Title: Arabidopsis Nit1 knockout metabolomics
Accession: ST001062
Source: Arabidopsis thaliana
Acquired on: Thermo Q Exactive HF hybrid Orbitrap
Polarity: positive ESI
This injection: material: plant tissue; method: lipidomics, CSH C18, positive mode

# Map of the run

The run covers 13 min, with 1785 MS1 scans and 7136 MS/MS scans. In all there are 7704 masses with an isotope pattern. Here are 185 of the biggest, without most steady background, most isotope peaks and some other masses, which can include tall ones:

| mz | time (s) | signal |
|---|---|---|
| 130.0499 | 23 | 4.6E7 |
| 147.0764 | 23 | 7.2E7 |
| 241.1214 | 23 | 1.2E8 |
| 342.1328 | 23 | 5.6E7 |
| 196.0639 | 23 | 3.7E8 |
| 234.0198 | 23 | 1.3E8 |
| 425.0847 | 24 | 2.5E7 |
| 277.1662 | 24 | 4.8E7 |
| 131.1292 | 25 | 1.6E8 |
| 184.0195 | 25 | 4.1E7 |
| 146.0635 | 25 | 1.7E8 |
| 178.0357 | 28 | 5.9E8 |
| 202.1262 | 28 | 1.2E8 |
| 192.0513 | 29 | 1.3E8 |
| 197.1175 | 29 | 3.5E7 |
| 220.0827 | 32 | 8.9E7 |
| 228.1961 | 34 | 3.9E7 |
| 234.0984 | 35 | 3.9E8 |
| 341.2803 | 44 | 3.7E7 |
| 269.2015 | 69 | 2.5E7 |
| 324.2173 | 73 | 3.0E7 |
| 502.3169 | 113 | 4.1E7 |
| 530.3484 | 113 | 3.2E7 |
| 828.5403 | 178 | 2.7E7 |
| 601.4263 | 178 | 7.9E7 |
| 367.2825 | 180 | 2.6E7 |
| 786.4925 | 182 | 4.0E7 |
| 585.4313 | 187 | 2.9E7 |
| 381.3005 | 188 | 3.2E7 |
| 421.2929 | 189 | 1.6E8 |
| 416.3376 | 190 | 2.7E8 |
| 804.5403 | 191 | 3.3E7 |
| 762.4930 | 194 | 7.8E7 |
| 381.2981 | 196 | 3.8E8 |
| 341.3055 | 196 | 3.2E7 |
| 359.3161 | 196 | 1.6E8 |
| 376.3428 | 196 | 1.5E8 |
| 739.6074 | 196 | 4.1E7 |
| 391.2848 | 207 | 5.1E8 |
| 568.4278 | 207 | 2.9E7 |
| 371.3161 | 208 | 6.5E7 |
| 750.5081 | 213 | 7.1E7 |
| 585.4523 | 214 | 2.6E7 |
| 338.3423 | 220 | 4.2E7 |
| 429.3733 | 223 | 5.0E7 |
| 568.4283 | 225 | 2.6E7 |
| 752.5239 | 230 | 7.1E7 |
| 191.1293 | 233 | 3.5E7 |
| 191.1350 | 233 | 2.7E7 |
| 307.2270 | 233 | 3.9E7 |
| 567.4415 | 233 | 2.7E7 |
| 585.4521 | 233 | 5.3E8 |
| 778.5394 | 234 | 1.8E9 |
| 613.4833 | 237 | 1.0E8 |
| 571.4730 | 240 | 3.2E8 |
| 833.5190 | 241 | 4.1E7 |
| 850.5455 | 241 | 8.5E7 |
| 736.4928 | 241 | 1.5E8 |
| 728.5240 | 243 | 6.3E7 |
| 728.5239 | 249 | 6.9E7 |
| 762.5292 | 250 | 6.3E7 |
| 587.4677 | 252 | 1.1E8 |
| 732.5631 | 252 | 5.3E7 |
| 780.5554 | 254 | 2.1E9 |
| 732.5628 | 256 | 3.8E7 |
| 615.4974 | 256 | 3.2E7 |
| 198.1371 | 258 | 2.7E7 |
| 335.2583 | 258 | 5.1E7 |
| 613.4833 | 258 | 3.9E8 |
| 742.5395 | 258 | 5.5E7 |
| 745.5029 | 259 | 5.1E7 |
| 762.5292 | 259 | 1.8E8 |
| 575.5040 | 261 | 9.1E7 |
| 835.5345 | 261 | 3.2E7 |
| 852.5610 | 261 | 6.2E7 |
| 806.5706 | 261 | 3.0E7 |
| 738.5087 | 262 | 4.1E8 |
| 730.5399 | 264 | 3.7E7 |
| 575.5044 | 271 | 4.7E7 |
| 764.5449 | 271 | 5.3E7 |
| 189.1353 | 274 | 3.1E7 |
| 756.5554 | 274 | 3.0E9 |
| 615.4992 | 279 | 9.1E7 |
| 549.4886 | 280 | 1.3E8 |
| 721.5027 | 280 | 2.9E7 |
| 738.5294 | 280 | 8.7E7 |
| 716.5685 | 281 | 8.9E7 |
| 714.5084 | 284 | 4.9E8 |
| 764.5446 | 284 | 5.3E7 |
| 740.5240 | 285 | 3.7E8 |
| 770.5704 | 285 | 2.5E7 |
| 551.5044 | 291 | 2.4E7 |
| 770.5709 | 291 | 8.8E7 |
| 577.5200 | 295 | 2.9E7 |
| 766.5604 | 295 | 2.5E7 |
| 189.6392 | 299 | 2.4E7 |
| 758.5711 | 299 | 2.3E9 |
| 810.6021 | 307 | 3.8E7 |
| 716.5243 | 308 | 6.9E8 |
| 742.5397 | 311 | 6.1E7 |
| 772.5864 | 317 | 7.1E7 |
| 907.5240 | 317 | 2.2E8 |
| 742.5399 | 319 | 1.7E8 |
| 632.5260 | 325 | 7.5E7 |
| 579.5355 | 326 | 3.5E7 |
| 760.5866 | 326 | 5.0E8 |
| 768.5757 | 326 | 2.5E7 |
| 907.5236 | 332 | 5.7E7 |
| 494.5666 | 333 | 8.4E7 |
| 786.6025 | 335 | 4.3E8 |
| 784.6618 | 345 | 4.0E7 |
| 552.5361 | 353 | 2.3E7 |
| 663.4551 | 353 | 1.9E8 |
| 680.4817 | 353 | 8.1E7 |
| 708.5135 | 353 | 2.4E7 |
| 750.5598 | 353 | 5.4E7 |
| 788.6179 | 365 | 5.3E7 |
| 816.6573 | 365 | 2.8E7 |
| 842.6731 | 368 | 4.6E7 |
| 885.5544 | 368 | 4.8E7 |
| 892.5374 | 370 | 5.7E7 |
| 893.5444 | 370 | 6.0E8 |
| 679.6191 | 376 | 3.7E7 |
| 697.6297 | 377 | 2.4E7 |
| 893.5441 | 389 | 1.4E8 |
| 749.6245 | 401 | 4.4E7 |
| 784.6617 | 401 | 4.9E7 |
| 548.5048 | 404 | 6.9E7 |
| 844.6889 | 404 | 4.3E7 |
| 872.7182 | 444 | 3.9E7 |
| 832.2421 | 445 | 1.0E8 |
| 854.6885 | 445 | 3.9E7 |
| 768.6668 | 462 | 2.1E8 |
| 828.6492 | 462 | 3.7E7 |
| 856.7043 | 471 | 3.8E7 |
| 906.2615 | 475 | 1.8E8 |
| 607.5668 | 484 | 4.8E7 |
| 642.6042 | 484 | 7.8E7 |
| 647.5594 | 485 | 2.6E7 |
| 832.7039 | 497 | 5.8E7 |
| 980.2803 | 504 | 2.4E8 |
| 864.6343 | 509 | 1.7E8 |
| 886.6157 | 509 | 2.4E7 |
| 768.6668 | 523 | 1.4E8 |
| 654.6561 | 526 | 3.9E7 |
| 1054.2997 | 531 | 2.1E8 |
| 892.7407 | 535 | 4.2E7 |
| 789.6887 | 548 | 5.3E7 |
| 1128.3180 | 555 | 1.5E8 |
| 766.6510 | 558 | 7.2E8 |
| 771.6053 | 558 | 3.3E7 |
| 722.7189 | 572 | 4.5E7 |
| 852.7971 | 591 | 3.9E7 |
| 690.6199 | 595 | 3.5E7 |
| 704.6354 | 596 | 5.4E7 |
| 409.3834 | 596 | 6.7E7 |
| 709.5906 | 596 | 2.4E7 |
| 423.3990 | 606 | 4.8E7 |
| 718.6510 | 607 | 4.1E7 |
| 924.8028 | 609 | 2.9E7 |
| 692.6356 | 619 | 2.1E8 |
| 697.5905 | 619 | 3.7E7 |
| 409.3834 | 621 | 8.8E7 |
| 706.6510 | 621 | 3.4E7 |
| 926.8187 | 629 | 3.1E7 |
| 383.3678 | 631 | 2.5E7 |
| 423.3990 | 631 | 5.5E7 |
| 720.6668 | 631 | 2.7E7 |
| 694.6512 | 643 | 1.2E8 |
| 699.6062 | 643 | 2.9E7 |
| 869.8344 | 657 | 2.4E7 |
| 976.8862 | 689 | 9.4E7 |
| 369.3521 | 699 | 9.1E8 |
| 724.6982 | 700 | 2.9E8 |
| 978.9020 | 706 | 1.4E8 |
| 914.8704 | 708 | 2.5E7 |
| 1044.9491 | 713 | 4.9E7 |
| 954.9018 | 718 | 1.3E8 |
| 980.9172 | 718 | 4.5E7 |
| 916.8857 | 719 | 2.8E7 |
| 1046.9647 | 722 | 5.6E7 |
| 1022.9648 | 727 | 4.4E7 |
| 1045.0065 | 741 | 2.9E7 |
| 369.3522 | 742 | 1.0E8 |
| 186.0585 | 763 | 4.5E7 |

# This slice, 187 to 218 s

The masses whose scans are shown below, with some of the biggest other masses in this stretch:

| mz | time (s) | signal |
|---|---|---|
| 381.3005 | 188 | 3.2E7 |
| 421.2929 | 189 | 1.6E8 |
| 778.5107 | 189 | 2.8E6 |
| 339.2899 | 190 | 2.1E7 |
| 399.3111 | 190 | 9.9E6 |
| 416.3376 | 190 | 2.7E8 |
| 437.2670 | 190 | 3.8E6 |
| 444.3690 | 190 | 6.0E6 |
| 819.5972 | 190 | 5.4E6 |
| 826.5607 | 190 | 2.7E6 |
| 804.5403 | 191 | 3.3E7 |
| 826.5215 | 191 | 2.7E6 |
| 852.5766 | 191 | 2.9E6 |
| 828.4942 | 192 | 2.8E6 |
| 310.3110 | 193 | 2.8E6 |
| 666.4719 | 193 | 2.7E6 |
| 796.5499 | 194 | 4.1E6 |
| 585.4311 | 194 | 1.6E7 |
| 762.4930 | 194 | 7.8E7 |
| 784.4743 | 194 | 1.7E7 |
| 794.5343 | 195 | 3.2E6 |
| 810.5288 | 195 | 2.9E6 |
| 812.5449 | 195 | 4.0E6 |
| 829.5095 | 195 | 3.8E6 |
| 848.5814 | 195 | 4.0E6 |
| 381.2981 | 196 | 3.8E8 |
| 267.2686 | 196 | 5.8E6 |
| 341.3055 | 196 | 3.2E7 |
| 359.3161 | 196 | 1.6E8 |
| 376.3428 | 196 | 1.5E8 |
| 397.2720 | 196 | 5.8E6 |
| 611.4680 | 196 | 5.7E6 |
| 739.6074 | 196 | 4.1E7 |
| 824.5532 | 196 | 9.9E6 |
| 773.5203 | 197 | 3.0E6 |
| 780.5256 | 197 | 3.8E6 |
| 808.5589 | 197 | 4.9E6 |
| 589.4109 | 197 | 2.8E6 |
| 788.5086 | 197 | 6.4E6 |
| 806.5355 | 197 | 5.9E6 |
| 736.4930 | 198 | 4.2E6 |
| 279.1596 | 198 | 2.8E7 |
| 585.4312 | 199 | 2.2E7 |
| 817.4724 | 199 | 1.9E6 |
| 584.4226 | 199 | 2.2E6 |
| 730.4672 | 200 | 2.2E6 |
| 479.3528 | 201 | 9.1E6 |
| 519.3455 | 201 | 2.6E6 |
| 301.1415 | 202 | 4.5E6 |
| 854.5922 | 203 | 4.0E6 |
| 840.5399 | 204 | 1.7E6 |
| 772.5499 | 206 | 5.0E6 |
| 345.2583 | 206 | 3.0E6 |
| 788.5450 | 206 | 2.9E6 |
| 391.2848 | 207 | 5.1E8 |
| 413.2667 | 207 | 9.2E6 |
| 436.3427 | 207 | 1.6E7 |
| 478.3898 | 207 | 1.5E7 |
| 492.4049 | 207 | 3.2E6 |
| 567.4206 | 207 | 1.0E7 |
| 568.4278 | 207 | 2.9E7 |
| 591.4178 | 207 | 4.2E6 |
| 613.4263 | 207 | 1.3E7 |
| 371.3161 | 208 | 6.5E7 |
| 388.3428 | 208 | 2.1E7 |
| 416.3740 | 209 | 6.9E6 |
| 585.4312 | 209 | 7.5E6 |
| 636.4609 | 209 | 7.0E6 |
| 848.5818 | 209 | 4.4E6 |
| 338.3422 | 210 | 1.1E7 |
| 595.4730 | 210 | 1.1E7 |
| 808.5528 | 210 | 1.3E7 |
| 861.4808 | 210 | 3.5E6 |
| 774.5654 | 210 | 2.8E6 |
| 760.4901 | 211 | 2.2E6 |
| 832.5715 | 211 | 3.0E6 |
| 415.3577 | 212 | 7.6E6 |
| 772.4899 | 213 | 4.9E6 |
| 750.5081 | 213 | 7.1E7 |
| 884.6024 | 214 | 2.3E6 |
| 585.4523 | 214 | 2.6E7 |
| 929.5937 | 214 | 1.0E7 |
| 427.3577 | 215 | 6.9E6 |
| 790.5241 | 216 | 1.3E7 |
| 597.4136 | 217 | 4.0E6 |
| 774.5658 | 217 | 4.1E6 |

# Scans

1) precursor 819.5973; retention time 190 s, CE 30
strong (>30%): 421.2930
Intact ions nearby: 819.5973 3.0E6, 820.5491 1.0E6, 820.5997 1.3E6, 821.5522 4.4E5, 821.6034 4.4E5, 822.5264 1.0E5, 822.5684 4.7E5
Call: Tentative composition C46H84NaO10+.
Fragment ions: m/z 421.2930 C23H42NaO5+

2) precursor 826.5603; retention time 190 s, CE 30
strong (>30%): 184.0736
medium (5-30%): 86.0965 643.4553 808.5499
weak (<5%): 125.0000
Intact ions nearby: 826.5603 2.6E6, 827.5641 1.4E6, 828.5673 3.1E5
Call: Tentative composition C45H81NO10P+. Estimated probability 0.72. Class: Glycerophospholipids. This scan alone may not settle the call.
Fragment ions: m/z 86.0965 C5H12N+; m/z 184.0736 C5H15NO4P+; m/z 643.4553 C32H68O10P+; m/z 808.5499 C45H79NO9P+
Ranked candidates for C45H80NO10P [M+H]+: CCCCCCCCCCCCCCCCC(=O)OCC(COP(=O)([O-])OCC[N+](C)(C)C)OC(=O)CCCC=CCC1C=CC(=O)C1C=CC(O)CCCCC: 8%; CCCCCCCCCCCCCCCCC(=O)OC(COC(=O)CCCC=CCC1C=CC(=O)C1C=CC(O)CCCCC)COP(=O)([O-])OCC[N+](C)(C)C: 4%; other: 88%

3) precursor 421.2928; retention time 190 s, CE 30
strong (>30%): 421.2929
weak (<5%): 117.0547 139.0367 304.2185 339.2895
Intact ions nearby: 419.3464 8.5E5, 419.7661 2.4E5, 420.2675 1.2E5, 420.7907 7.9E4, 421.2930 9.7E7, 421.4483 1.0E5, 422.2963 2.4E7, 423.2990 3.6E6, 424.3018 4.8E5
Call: Tentative composition C23H42NaO5+.
Fragment ions: m/z 117.0547 C5H9O3+; m/z 139.0367 C5H8NaO3+; m/z 339.2895 C21H39O3+; m/z 421.2929 C23H42NaO5+ precursor

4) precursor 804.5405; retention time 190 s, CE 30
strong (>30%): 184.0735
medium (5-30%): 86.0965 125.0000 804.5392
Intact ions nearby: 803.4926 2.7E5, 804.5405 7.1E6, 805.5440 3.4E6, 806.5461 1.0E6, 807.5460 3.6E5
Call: Tentatively CCCCCCCCCCCCCC(=O)OCC(COP(=O)([O-])OCC[N+](C)(C)C)OC(=O)CCCC=CCC1C(O)CC(O)C1C=CC(O)CCCCC or a related isomer (C42H78NO11P, [M+H]+). Estimated probability 0.51. Class: Glycerophospholipids. Another ion of the same compound would help confirm this.
Fragment ions: m/z 86.0965 C5H12N+; m/z 125.0000 C2H6O4P+; m/z 184.0735 C5H15NO4P+; m/z 804.5392 C42H79NO11P+ precursor

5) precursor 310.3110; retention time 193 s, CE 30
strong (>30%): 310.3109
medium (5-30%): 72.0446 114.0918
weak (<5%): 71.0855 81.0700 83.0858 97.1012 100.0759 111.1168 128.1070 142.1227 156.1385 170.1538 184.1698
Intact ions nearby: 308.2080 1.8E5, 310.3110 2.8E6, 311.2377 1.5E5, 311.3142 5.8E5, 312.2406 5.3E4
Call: Probably FA 18:1 amide of dimethylamine, C20H39NO, as [M+H]+. Estimated probability 0.76.
Fragment ions: m/z 71.0855 C5H11+; m/z 72.0446 C3H6NO+; m/z 81.0700 C6H9+; m/z 83.0858 C6H11+; m/z 97.1012 C7H13+; m/z 100.0759 C5H10NO+; m/z 111.1168 C8H15+; m/z 114.0918 C6H12NO+; m/z 128.1070 C7H14NO+; m/z 142.1227 C8H16NO+; m/z 156.1385 C9H18NO+; m/z 170.1538 C10H20NO+; m/z 184.1698 C11H22NO+; m/z 310.3109 C20H40NO+ precursor

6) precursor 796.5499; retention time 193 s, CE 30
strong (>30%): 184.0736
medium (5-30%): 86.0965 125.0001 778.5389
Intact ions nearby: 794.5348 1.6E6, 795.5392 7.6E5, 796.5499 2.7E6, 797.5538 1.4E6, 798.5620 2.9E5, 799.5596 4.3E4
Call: Likely formula C44H78NO9P ([M+H]+, ion C44H79NO9P+). Estimated probability 0.79. Class: Glycerophospholipids.
Fragment ions: m/z 86.0965 C5H12N+; m/z 125.0001 C2H6O4P+; m/z 184.0736 C5H15NO4P+; m/z 778.5389 C44H77NO8P+

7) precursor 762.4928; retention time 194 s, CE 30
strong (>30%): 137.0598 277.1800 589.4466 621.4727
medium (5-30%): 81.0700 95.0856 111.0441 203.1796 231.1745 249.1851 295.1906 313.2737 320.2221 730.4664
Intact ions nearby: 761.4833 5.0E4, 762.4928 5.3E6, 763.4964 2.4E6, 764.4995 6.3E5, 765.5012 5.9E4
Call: Tentatively CCCCCCCCCCCCCC(=O)OCC(COP(=O)(O)OCCN)OC(=O)CCCC=CCC1C(O)CC(O)C1C=CC(O)CCCCC or a related isomer (C39H72NO11P, [M+H]+). Estimated probability 0.51. Class: Glycerophospholipids. Another ion of the same compound would help confirm this.
Fragment ions: m/z 81.0700 C6H9+; m/z 95.0856 C7H11+; m/z 111.0441 C6H7O2+; m/z 137.0598 C8H9O2+; m/z 203.1796 C15H23+; m/z 231.1745 C16H23O+; m/z 249.1851 C16H25O2+; m/z 277.1800 C17H25O3+; m/z 295.1906 C17H27O4+; m/z 313.2737 C19H37O3+; m/z 320.2221 C19H30NO3+; m/z 589.4466 C36H61O6+; m/z 621.4727 C37H65O7+; m/z 730.4664 C38H69NO10P+

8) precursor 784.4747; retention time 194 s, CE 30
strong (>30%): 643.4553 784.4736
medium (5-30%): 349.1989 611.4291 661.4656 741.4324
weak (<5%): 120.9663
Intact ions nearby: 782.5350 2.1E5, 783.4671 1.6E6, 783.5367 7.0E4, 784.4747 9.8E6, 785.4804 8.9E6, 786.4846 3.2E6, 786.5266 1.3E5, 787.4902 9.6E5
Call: Comes out with scan 7, and the two masses fit one molecule, C39H72NO11P, as [M+H]+ there and [M+Na]+ here. The ion is then C39H72NNaO11P+.
Fragment ions: m/z 349.1989 C18H30NaO5+; m/z 643.4553 C37H64NaO7+; m/z 741.4324 C37H67NaO11P+; m/z 784.4736 C39H72NNaO11P+ precursor
Ranked candidates for C39H72NO11P [M+Na]+: CCCCCCCCCCCCCCCC(=O)OC(COC(=O)CC=CCC1C(O)CC(O)C1C=CC(O)CCCCC)COP(=O)(O)OCCN: 15%; CCCCCCCCCCCCCCCC(=O)OCC(COP(=O)(O)OCCN)OC(=O)CC=CCC1C(O)CC(O)C1C=CC(O)CCCCC: 9%; other: 76%

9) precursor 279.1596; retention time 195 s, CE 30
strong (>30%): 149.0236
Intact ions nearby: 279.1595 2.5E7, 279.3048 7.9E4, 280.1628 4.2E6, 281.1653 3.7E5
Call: Tentatively Dibutyl phthalate, CCCCOC(=O)c1ccccc1C(=O)OCCCC or a related isomer (C16H22O4, [M+H]+). Estimated probability 0.52. Class: Benzene and substituted derivatives.
Fragment ions: m/z 149.0236 C8H5O3+
Ranked candidates for C16H22O4 [M+H]+: Dibutyl phthalate, CCCCOC(=O)c1ccccc1C(=O)OCCCC: 47%; Diisobutyl phthalate, CC(C)COC(=O)c1ccccc1C(=O)OCC(C)C: 10%; Octyl hydrogen phthalate, CCCCCCCCOC(=O)c1ccccc1C(=O)O: 7%; other: 36%

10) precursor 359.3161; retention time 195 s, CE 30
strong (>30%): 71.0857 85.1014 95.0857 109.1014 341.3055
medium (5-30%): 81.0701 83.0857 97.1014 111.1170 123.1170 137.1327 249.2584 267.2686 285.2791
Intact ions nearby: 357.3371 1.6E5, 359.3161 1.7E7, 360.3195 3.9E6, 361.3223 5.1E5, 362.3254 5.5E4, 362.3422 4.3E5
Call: Level 3: C21H42O4 | [M+H]+ | MG 18:0 or isomer. Compound class: monoacylglycerol.
Fragment ions: m/z 71.0857 C5H11+; m/z 81.0701 C6H9+; m/z 83.0857 C6H11+; m/z 85.1014 C6H13+; m/z 95.0857 C7H11+; m/z 97.1014 C7H13+; m/z 109.1014 C8H13+; m/z 111.1170 C8H15+; m/z 123.1170 C9H15+; m/z 137.1327 C10H17+; m/z 249.2584 C18H33+; m/z 267.2686 C18H35O+; m/z 285.2791 C18H37O2+; m/z 341.3055 C21H41O3+

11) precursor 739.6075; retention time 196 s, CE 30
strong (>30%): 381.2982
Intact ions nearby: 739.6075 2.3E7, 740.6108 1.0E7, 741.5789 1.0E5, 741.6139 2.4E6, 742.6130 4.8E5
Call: Elutes with scan 10, and the two masses fit one molecule, C21H42O4, as [M+H]+ there and [2M+Na]+ here. A weak lead: MG 18:0, C21H42O4, [2M+Na]+. Another ion of the same compound would help confirm this. Estimated probability 0.70.
Fragment ions: m/z 381.2982 C21H42NaO4+

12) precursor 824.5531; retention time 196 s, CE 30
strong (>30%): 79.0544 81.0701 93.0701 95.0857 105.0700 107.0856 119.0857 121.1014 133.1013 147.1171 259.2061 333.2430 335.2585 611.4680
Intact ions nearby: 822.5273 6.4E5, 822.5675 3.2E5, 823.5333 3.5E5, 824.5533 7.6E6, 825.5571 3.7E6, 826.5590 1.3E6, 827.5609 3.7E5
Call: By mass alone: 147.1171 C11H15+, 133.1013 C10H13+, 119.0857 C9H11+, 107.0856 C8H11+, 105.0700 C8H9+, 95.0857 C7H11+, 93.0701 C7H9+, 81.0701 C6H9+, 79.0544 C6H7+.

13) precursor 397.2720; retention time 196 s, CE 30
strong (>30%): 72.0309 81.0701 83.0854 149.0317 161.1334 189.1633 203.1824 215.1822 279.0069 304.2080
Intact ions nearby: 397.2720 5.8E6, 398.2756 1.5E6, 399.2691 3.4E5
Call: Comes out with scan 10, and together they fit one molecule, C21H42O4, as [M+H]+ there and [M+K]+ here. So this ion is probably C21H42KO4+.

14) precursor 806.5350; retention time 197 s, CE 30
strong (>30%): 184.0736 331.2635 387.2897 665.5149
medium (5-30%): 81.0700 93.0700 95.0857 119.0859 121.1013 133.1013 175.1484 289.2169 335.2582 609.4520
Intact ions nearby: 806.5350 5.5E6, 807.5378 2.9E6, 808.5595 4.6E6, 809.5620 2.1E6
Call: Tentative composition C45H77NO9P+. Estimated probability 0.86. Class: Glycerophospholipids.
Fragment ions: m/z 81.0700 C6H9+; m/z 93.0700 C7H9+; m/z 95.0857 C7H11+; m/z 119.0859 C9H11+; m/z 133.1013 C10H13+; m/z 175.1484 C13H19+; m/z 184.0736 C5H15NO4P+; m/z 289.2169 C19H29O2+; m/z 331.2635 C22H35O2+; m/z 335.2582 C21H35O3+; m/z 387.2897 C25H39O3+; m/z 609.4520 C39H61O5+; m/z 665.5149 C43H69O5+

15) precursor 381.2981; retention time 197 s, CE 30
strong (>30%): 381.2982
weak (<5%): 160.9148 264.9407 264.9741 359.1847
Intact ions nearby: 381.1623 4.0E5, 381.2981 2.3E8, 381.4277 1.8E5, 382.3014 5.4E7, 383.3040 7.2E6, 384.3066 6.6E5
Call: Appears at about the same time as scan 10, and the two masses fit one molecule, C21H42O4, as [M+H]+ there and [M+Na]+ here. So this ion is probably C21H42NaO4+.

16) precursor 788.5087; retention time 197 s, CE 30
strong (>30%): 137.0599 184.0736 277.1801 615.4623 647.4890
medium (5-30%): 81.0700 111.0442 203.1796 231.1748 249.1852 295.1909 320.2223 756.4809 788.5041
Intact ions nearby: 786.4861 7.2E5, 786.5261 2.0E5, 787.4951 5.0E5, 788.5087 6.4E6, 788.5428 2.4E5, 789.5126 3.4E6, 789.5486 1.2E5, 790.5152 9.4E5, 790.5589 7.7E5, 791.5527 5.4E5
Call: Tentative composition C41H75NO11P+. Estimated probability 0.71.
Fragment ions: m/z 81.0700 C6H9+; m/z 111.0442 C6H7O2+; m/z 137.0599 C8H9O2+; m/z 184.0736 C5H15NO4P+; m/z 203.1796 C15H23+; m/z 231.1748 C16H23O+; m/z 249.1852 C16H25O2+; m/z 277.1801 C17H25O3+; m/z 295.1909 C17H27O4+; m/z 320.2223 C19H30NO3+; m/z 615.4623 C38H63O6+; m/z 647.4890 C39H67O7+; m/z 756.4809 C40H71NO10P+; m/z 788.5041 C41H75NO11P+ precursor

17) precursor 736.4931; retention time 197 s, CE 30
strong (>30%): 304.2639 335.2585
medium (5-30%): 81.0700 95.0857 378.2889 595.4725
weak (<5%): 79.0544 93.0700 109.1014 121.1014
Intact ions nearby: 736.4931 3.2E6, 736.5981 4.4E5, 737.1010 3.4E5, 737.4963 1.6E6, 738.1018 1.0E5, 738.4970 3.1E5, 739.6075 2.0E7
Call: [M+H]+ of C41H70NO8P; probably LNAPE 36:6|LNAPE 18:3/N-18:3, CCC=CCC=CCC=CCCCCCCCC(=O)NCCOP(=O)(O)OCC(O)COC(=O)CCCCCCCC=CCC=CCC=CCC or a near isomer. Estimated probability 0.79. Class: Glycerophospholipids.
Fragment ions: m/z 81.0700 C6H9+; m/z 93.0700 C7H9+; m/z 95.0857 C7H11+; m/z 109.1014 C8H13+; m/z 304.2639 C20H34NO+; m/z 335.2585 C21H35O3+; m/z 595.4725 C39H63O4+

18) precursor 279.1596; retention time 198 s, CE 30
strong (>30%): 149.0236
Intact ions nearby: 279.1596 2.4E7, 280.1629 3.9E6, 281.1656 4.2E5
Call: Tentatively Dibutyl phthalate, CCCCOC(=O)c1ccccc1C(=O)OCCCC or a related isomer (C16H22O4, [M+H]+). Estimated probability 0.63. Class: Benzene and substituted derivatives.
Fragment ions: m/z 149.0236 C8H5O3+
Ranked candidates for C16H22O4 [M+H]+: Dibutyl phthalate, CCCCOC(=O)c1ccccc1C(=O)OCCCC: 48%; Diisobutyl phthalate, CC(C)COC(=O)c1ccccc1C(=O)OCC(C)C: 7%; Octyl hydrogen phthalate, CCCCCCCCOC(=O)c1ccccc1C(=O)O: 6%; other: 39%

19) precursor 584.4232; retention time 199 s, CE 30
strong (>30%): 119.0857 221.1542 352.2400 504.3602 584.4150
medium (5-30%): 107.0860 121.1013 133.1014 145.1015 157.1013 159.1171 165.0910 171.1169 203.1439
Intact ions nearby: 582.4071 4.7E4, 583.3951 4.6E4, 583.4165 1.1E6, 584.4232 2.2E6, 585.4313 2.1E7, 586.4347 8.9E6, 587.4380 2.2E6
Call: By mass alone: 171.1169 C13H15+, 159.1171 C12H15+, 157.1013 C12H13+, 145.1015 C11H13+, 133.1014 C10H13+, 119.0857 C9H11+, 107.0860 C8H11+.

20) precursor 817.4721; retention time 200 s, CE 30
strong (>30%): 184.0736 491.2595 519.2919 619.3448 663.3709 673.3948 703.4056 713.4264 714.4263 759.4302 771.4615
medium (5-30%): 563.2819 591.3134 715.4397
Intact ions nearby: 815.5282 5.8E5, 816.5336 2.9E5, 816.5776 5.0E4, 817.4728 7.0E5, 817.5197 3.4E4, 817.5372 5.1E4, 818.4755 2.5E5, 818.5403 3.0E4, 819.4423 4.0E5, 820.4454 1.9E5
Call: No confident match or formula.

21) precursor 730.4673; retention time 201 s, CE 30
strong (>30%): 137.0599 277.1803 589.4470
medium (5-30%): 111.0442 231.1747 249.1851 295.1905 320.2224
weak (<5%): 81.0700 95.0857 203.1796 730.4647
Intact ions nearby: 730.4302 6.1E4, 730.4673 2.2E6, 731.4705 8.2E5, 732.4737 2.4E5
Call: Tentative composition C38H69NO10P+. Estimated probability 0.84. Class: Glycerophospholipids.
Fragment ions: m/z 81.0700 C6H9+; m/z 111.0442 C6H7O2+; m/z 137.0599 C8H9O2+; m/z 203.1796 C15H23+; m/z 231.1747 C16H23O+; m/z 249.1851 C16H25O2+; m/z 277.1803 C17H25O3+; m/z 295.1905 C17H27O4+; m/z 320.2224 C19H30NO3+; m/z 589.4470 C36H61O6+; m/z 730.4647 C38H69NO10P+ precursor

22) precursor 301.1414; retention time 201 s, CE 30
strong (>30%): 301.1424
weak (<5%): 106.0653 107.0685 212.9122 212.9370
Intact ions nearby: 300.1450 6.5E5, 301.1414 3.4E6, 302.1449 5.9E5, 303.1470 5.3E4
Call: Composition C16H22NaO4+; not identified further. Another ion of the same compound would help confirm this.

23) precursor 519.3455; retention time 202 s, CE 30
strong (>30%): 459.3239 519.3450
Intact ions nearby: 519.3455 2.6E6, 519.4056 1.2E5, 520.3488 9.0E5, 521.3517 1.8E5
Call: Tentative composition C32H48NaO4+. Estimated probability 0.84.
Fragment ions: m/z 459.3239 C30H44NaO2+; m/z 519.3450 C32H48NaO4+ precursor

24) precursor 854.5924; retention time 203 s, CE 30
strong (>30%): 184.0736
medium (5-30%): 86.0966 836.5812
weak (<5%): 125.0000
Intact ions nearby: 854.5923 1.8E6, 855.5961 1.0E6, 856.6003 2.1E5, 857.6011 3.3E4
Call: Neutral losses: H2O to 836.5812. By mass alone: 86.0966 C5H12N+.

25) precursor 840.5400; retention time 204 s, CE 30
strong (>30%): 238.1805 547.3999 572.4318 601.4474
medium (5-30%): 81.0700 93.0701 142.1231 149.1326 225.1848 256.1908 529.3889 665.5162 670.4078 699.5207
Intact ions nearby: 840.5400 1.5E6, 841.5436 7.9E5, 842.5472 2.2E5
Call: Neutral losses: C2H8NO4P to 699.5207. By mass alone: 149.1326 C11H17+, 142.1231 C8H16NO+, 93.0701 C7H9+, 81.0700 C6H9+.

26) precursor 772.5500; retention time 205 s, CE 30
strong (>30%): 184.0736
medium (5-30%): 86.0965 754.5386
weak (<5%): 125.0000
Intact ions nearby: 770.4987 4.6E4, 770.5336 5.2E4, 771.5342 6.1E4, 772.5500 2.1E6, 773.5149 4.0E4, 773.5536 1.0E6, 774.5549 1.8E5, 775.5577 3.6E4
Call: Probably PC 34:3;O, C42H78NO9P, as [M+H]+. Estimated probability 0.86.
Fragment ions: m/z 86.0965 C5H12N+; m/z 125.0000 C2H6O4P+; m/z 184.0736 C5H15NO4P+; m/z 754.5386 C42H77NO8P+

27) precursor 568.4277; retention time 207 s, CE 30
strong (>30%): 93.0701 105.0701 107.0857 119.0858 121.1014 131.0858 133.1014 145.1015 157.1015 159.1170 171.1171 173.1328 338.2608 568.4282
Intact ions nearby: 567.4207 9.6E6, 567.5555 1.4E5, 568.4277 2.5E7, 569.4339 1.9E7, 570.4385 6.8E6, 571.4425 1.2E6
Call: By mass alone: 173.1328 C13H17+, 171.1171 C13H15+, 159.1170 C12H15+, 157.1015 C12H13+, 145.1015 C11H13+, 133.1014 C10H13+, 131.0858 C10H11+, 119.0858 C9H11+, 107.0857 C8H11+, 105.0701 C8H9+, 93.0701 C7H9+. Ranked ion formulas (unconfirmed): C38H54N3O+ 0.18.

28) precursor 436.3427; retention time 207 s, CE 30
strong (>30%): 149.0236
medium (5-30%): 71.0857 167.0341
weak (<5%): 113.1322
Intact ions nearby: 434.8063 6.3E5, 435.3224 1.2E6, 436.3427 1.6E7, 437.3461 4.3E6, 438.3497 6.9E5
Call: Likely formula C26H42O4 ([M+NH4]+, ion C26H46NO4+). Estimated probability 0.93. Class: Benzene and substituted derivatives.
Fragment ions: m/z 71.0857 C5H11+; m/z 149.0236 C8H5O3+; m/z 167.0341 C8H7O4+
Ranked candidates for C26H42O4 [M+NH4]+: Dinonyl phthalate, CCCCCCCCCOC(=O)c1ccccc1C(=O)OCCCCCCCCC: 11%; Octyl decyl phthalate, CCCCCCCCCCOC(=O)c1ccccc1C(=O)OCCCCCCCC: 5%; 1-O-heptyl 2-O-undecyl benzene-1,2-dicarboxylate, CCCCCCCCCCCOC(=O)c1ccccc1C(=O)OCCCCCCC: 4%; bis(2-ethylheptyl) benzene-1,2-dicarboxylate, CCCCCC(CC)COC(=O)c1ccccc1C(=O)OCC(CC)CCCCC: 3%; other: 77%

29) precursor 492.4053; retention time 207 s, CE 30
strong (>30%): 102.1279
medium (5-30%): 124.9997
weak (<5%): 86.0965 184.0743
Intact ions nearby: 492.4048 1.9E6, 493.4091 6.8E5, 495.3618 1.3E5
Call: Tentative composition C30H54NO4+. This scan alone may not settle the call. Estimated probability 0.80.

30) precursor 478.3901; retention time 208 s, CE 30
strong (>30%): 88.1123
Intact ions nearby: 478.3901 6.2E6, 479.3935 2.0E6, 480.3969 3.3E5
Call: Tentative composition C29H52NO4+. Estimated probability 0.85.
Fragment ions: m/z 88.1123 C5H14N+

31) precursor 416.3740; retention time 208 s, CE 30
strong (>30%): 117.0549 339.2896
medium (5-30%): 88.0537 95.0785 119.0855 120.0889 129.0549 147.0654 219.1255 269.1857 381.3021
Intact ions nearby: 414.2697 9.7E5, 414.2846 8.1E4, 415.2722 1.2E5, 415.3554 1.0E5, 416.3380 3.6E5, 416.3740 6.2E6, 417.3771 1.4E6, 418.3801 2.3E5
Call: Tentative composition C24H50NO4+.
Fragment ions: m/z 117.0549 C5H9O3+; m/z 119.0855 C9H11+; m/z 129.0549 C6H9O3+; m/z 147.0654 C6H11O4+; m/z 339.2896 C21H39O3+

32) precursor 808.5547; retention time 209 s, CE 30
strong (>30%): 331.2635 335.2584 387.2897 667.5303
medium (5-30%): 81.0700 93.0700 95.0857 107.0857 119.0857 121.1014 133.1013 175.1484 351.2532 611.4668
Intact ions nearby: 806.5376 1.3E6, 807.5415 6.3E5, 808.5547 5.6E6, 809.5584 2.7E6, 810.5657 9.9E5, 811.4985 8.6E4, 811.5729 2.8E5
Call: By mass alone: 133.1013 C10H13+, 119.0857 C9H11+, 107.0857 C8H11+, 95.0857 C7H11+, 93.0700 C7H9+, 81.0700 C6H9+.

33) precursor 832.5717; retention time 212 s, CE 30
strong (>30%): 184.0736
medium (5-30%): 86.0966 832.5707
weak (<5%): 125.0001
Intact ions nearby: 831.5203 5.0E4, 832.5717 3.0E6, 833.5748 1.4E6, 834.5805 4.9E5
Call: Tentative composition C44H83NO11P+. Estimated probability 0.72. Class: Glycerophospholipids.
Fragment ions: m/z 86.0966 C5H12N+; m/z 125.0001 C2H6O4P+; m/z 184.0736 C5H15NO4P+; m/z 832.5707 C44H83NO11P+ precursor

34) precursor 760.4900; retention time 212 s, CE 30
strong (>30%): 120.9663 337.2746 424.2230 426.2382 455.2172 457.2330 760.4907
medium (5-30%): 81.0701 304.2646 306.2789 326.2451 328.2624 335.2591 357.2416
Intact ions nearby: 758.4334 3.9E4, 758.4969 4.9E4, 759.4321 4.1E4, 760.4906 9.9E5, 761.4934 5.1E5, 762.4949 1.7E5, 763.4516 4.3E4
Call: Composition C41H72NNaO8P+; not identified further. Estimated probability 0.96. Class: Glycerophospholipids.
Fragment ions: m/z 81.0701 C6H9+; m/z 304.2646 C20H34NO+; m/z 306.2789 C20H36NO+; m/z 328.2624 C20H35NNaO+; m/z 335.2591 C21H35O3+; m/z 337.2746 C21H37O3+; m/z 424.2230 C20H36NNaO5P+; m/z 426.2382 C20H38NNaO5P+; m/z 455.2172 C21H37NaO7P+; m/z 457.2330 C21H39NaO7P+; m/z 760.4907 C41H72NNaO8P+ precursor

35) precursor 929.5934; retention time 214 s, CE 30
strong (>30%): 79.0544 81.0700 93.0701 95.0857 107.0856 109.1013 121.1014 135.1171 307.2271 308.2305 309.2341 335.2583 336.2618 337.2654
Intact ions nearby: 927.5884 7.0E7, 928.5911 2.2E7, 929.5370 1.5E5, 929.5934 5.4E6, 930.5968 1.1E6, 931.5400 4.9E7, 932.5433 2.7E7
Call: By mass alone: 109.1013 C8H13+, 107.0856 C8H11+, 95.0857 C7H11+, 93.0701 C7H9+, 81.0700 C6H9+, 79.0544 C6H7+.

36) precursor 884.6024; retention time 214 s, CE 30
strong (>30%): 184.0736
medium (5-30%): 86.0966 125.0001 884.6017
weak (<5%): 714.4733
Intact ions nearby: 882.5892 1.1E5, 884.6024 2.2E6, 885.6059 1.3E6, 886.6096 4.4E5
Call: Tentatively CCCCCC=CCC=CCCCCCCCCCC(=O)OC(COC(=O)CCCCCCC1C(O)CC(=O)C1C=CC(O)CCCCC)COP(=O)([O-])OCC[N+](C)(C)C or a related isomer (C48H86NO11P, [M+H]+). Estimated probability 0.51. Class: Glycerophospholipids.
Fragment ions: m/z 86.0966 C5H12N+; m/z 125.0001 C2H6O4P+; m/z 184.0736 C5H15NO4P+; m/z 884.6017 C48H87NO11P+ precursor

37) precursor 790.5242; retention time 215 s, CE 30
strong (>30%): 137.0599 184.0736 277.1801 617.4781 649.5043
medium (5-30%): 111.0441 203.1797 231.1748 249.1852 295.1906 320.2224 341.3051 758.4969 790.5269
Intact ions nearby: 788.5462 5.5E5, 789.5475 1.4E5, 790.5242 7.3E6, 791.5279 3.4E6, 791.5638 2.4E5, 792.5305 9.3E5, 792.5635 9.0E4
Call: Tentative composition C41H77NO11P+. Estimated probability 0.74. Class: Glycerophospholipids.
Fragment ions: m/z 111.0441 C6H7O2+; m/z 137.0599 C8H9O2+; m/z 184.0736 C5H15NO4P+; m/z 203.1797 C15H23+; m/z 231.1748 C16H23O+; m/z 249.1852 C16H25O2+; m/z 277.1801 C17H25O3+; m/z 295.1906 C17H27O4+; m/z 320.2224 C19H30NO3+; m/z 341.3051 C21H41O3+; m/z 617.4781 C38H65O6+; m/z 649.5043 C39H69O7+; m/z 758.4969 C40H73NO10P+; m/z 790.5269 C41H77NO11P+ precursor

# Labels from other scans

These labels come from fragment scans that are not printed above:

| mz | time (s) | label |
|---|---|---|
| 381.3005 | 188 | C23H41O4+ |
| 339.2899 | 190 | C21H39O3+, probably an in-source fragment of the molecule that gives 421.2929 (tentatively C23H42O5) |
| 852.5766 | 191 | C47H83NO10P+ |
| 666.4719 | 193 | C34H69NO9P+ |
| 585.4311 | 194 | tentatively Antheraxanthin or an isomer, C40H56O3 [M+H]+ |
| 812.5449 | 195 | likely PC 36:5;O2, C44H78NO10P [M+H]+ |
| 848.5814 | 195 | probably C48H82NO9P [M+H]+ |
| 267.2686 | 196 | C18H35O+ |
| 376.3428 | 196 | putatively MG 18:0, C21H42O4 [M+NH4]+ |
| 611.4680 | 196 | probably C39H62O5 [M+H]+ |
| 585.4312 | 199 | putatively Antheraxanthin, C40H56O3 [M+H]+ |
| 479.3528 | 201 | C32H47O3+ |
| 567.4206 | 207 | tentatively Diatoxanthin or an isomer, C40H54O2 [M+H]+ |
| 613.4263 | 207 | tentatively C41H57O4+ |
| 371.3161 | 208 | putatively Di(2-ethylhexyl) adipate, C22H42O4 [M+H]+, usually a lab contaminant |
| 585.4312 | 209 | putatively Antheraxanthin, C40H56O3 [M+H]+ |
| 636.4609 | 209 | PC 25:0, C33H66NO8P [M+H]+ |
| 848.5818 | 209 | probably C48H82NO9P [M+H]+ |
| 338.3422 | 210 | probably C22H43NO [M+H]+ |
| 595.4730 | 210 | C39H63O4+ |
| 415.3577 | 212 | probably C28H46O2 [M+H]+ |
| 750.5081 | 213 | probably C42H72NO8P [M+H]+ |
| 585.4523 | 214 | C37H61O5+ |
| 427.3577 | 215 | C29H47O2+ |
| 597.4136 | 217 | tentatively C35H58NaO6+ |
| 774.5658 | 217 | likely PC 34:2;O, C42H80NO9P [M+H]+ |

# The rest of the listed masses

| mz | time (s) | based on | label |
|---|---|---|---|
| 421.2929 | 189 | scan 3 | tentatively C23H42NaO5+, which with 399.3111, 416.3376, 437.2670, 819.5972 and 339.2899 fits [M+Na]+ of C23H42O5 |
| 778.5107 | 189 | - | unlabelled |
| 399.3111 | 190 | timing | probably [M+H]+ of the molecule that gives 421.2929 (tentatively C23H42O5) |
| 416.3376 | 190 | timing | probably [M+NH4]+ of the molecule that gives 421.2929 (tentatively C23H42O5) |
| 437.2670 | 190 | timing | probably [M+K]+ of the molecule that gives 421.2929 (tentatively C23H42O5) |
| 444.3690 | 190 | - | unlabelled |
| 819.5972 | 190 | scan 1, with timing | probably [2M+Na]+ of the molecule that gives 421.2929 (tentatively C23H42O5) |
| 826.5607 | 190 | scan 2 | tentatively C45H81NO10P+ |
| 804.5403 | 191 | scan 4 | tentatively CCCCCCCCCCCCCC(=O)OCC(COP(=O)([O-])OCC[N+](C)(C)C)OC(=O)CCCC=CCC1C(O)CC(O)C1C=CC(O)CCCCC or an isomer, C42H78NO11P [M+H]+ |
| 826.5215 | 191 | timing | probably [M+Na]+ of the molecule that gives 804.5403 (C42H78NO11P) |
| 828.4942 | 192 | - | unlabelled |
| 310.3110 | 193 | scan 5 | likely FA 18:1 amide of dimethylamine, C20H39NO [M+H]+, usually a lab contaminant |
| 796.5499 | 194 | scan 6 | probably C44H78NO9P [M+H]+ |
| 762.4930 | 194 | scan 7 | tentatively CCCCCCCCCCCCCC(=O)OCC(COP(=O)(O)OCCN)OC(=O)CCCC=CCC1C(O)CC(O)C1C=CC(O)CCCCC or an isomer, C39H72NO11P [M+H]+ |
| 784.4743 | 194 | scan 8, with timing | probably [M+Na]+ of the molecule that gives 762.4930 (C39H72NO11P) |
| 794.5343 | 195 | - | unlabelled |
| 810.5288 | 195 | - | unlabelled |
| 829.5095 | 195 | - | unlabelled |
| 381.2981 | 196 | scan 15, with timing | probably [M+Na]+ of the molecule that gives 376.3428 (putatively MG 18:0) |
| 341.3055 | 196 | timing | probably [M+H-H2O]+ of the molecule that gives 376.3428 (putatively MG 18:0) |
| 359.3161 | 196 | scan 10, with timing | probably [M+H]+ of the molecule that gives 376.3428 (putatively MG 18:0) |
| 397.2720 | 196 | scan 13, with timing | probably [M+K]+ of the molecule that gives 376.3428 (putatively MG 18:0) |
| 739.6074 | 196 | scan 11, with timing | probably [2M+Na]+ of the molecule that gives 376.3428 (putatively MG 18:0) |
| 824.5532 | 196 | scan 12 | unlabelled |
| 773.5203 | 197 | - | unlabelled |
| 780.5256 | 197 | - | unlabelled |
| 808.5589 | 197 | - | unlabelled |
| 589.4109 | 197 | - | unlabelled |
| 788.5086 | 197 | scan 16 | tentatively C41H75NO11P+ |
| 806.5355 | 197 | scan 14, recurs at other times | tentatively C45H77NO9P+ (perhaps background, or a peak's tail) |
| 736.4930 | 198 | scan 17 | likely LNAPE 36:6|LNAPE 18:3/N-18:3 or an isomer, C41H70NO8P [M+H]+ |
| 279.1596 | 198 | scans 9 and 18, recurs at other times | tentatively Dibutyl phthalate or an isomer, C16H22O4 [M+H]+, usually a lab contaminant (perhaps background, or a peak's tail) |
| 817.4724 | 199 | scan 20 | unlabelled |
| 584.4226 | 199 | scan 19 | unlabelled |
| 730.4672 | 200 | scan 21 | tentatively C38H69NO10P+ |
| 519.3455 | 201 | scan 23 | tentatively C32H48NaO4+ |
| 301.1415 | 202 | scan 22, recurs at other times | probably C16H22NaO4+ (perhaps background, or a peak's tail) |
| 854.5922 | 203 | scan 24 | unlabelled |
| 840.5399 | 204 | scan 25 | unlabelled |
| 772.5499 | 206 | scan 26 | likely PC 34:3;O, C42H78NO9P [M+H]+ |
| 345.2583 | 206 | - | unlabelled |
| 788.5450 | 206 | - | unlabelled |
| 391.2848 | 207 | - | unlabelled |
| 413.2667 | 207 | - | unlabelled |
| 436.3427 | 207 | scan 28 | probably C26H42O4 [M+NH4]+ |
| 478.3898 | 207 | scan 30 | tentatively C29H52NO4+ |
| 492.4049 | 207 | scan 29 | tentatively C30H54NO4+ |
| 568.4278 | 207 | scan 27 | unlabelled |
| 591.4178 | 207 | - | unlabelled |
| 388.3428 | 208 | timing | probably [M+NH4]+ of the molecule that gives 371.3161 (putatively Di(2-ethylhexyl) adipate), usually a lab contaminant |
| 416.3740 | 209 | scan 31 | tentatively C24H50NO4+ |
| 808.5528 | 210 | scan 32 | unlabelled |
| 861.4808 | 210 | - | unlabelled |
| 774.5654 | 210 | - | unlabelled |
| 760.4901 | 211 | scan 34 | C41H72NNaO8P+ |
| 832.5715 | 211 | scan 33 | tentatively C44H83NO11P+ |
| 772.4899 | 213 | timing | probably [M+Na]+ of the molecule that gives 750.5081 (C42H72NO8P) |
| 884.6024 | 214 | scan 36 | tentatively CCCCCC=CCC=CCCCCCCCCCC(=O)OC(COC(=O)CCCCCCC1C(O)CC(=O)C1C=CC(O)CCCCC)COP(=O)([O-])OCC[N+](C)(C)C or an isomer, C48H86NO11P [M+H]+ |
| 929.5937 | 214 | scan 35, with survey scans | probably an isotope peak of 926.5856 |
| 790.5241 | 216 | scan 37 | tentatively C41H77NO11P+ |

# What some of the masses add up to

- At 189 s, 6 masses probably come from one molecule, C23H42O5: 421.2929 [M+Na]+, 399.3111 [M+H]+, 416.3376 [M+NH4]+, 437.2670 [M+K]+, 819.5972 [2M+Na]+ and 339.2899 fragment.
- At 191 s, 2 masses probably come from one molecule, tentatively CCCCCCCCCCCCCC(=O)OCC(COP(=O)([O-])OCC[N+](C)(C)C)OC(=O)CCCC=CCC1C(O)CC(O)C1C=CC(O)CCCCC or an isomer (C42H78NO11P): 804.5403 [M+H]+ and 826.5215 [M+Na]+.
- At 194 s, 2 masses probably come from one molecule, tentatively CCCCCCCCCCCCCC(=O)OCC(COP(=O)(O)OCCN)OC(=O)CCCC=CCC1C(O)CC(O)C1C=CC(O)CCCCC or an isomer (C39H72NO11P): 762.4930 [M+H]+ and 784.4743 [M+Na]+.
- At 196 s, 6 masses probably come from one molecule, putatively MG 18:0 (C21H42O4): 376.3428 [M+NH4]+, 359.3161 [M+H]+, 381.2981 [M+Na]+, 397.2720 [M+K]+, 341.3055 [M+H-H2O]+ and 739.6074 [2M+Na]+.
- At 208 s, 2 masses probably come from one molecule, putatively Di(2-ethylhexyl) adipate (C22H42O4), usually a lab contaminant: 371.3161 [M+H]+ and 388.3428 [M+NH4]+.
- At 213 s, 2 masses probably come from one molecule, C42H72NO8P: 750.5081 [M+H]+ and 772.4899 [M+Na]+.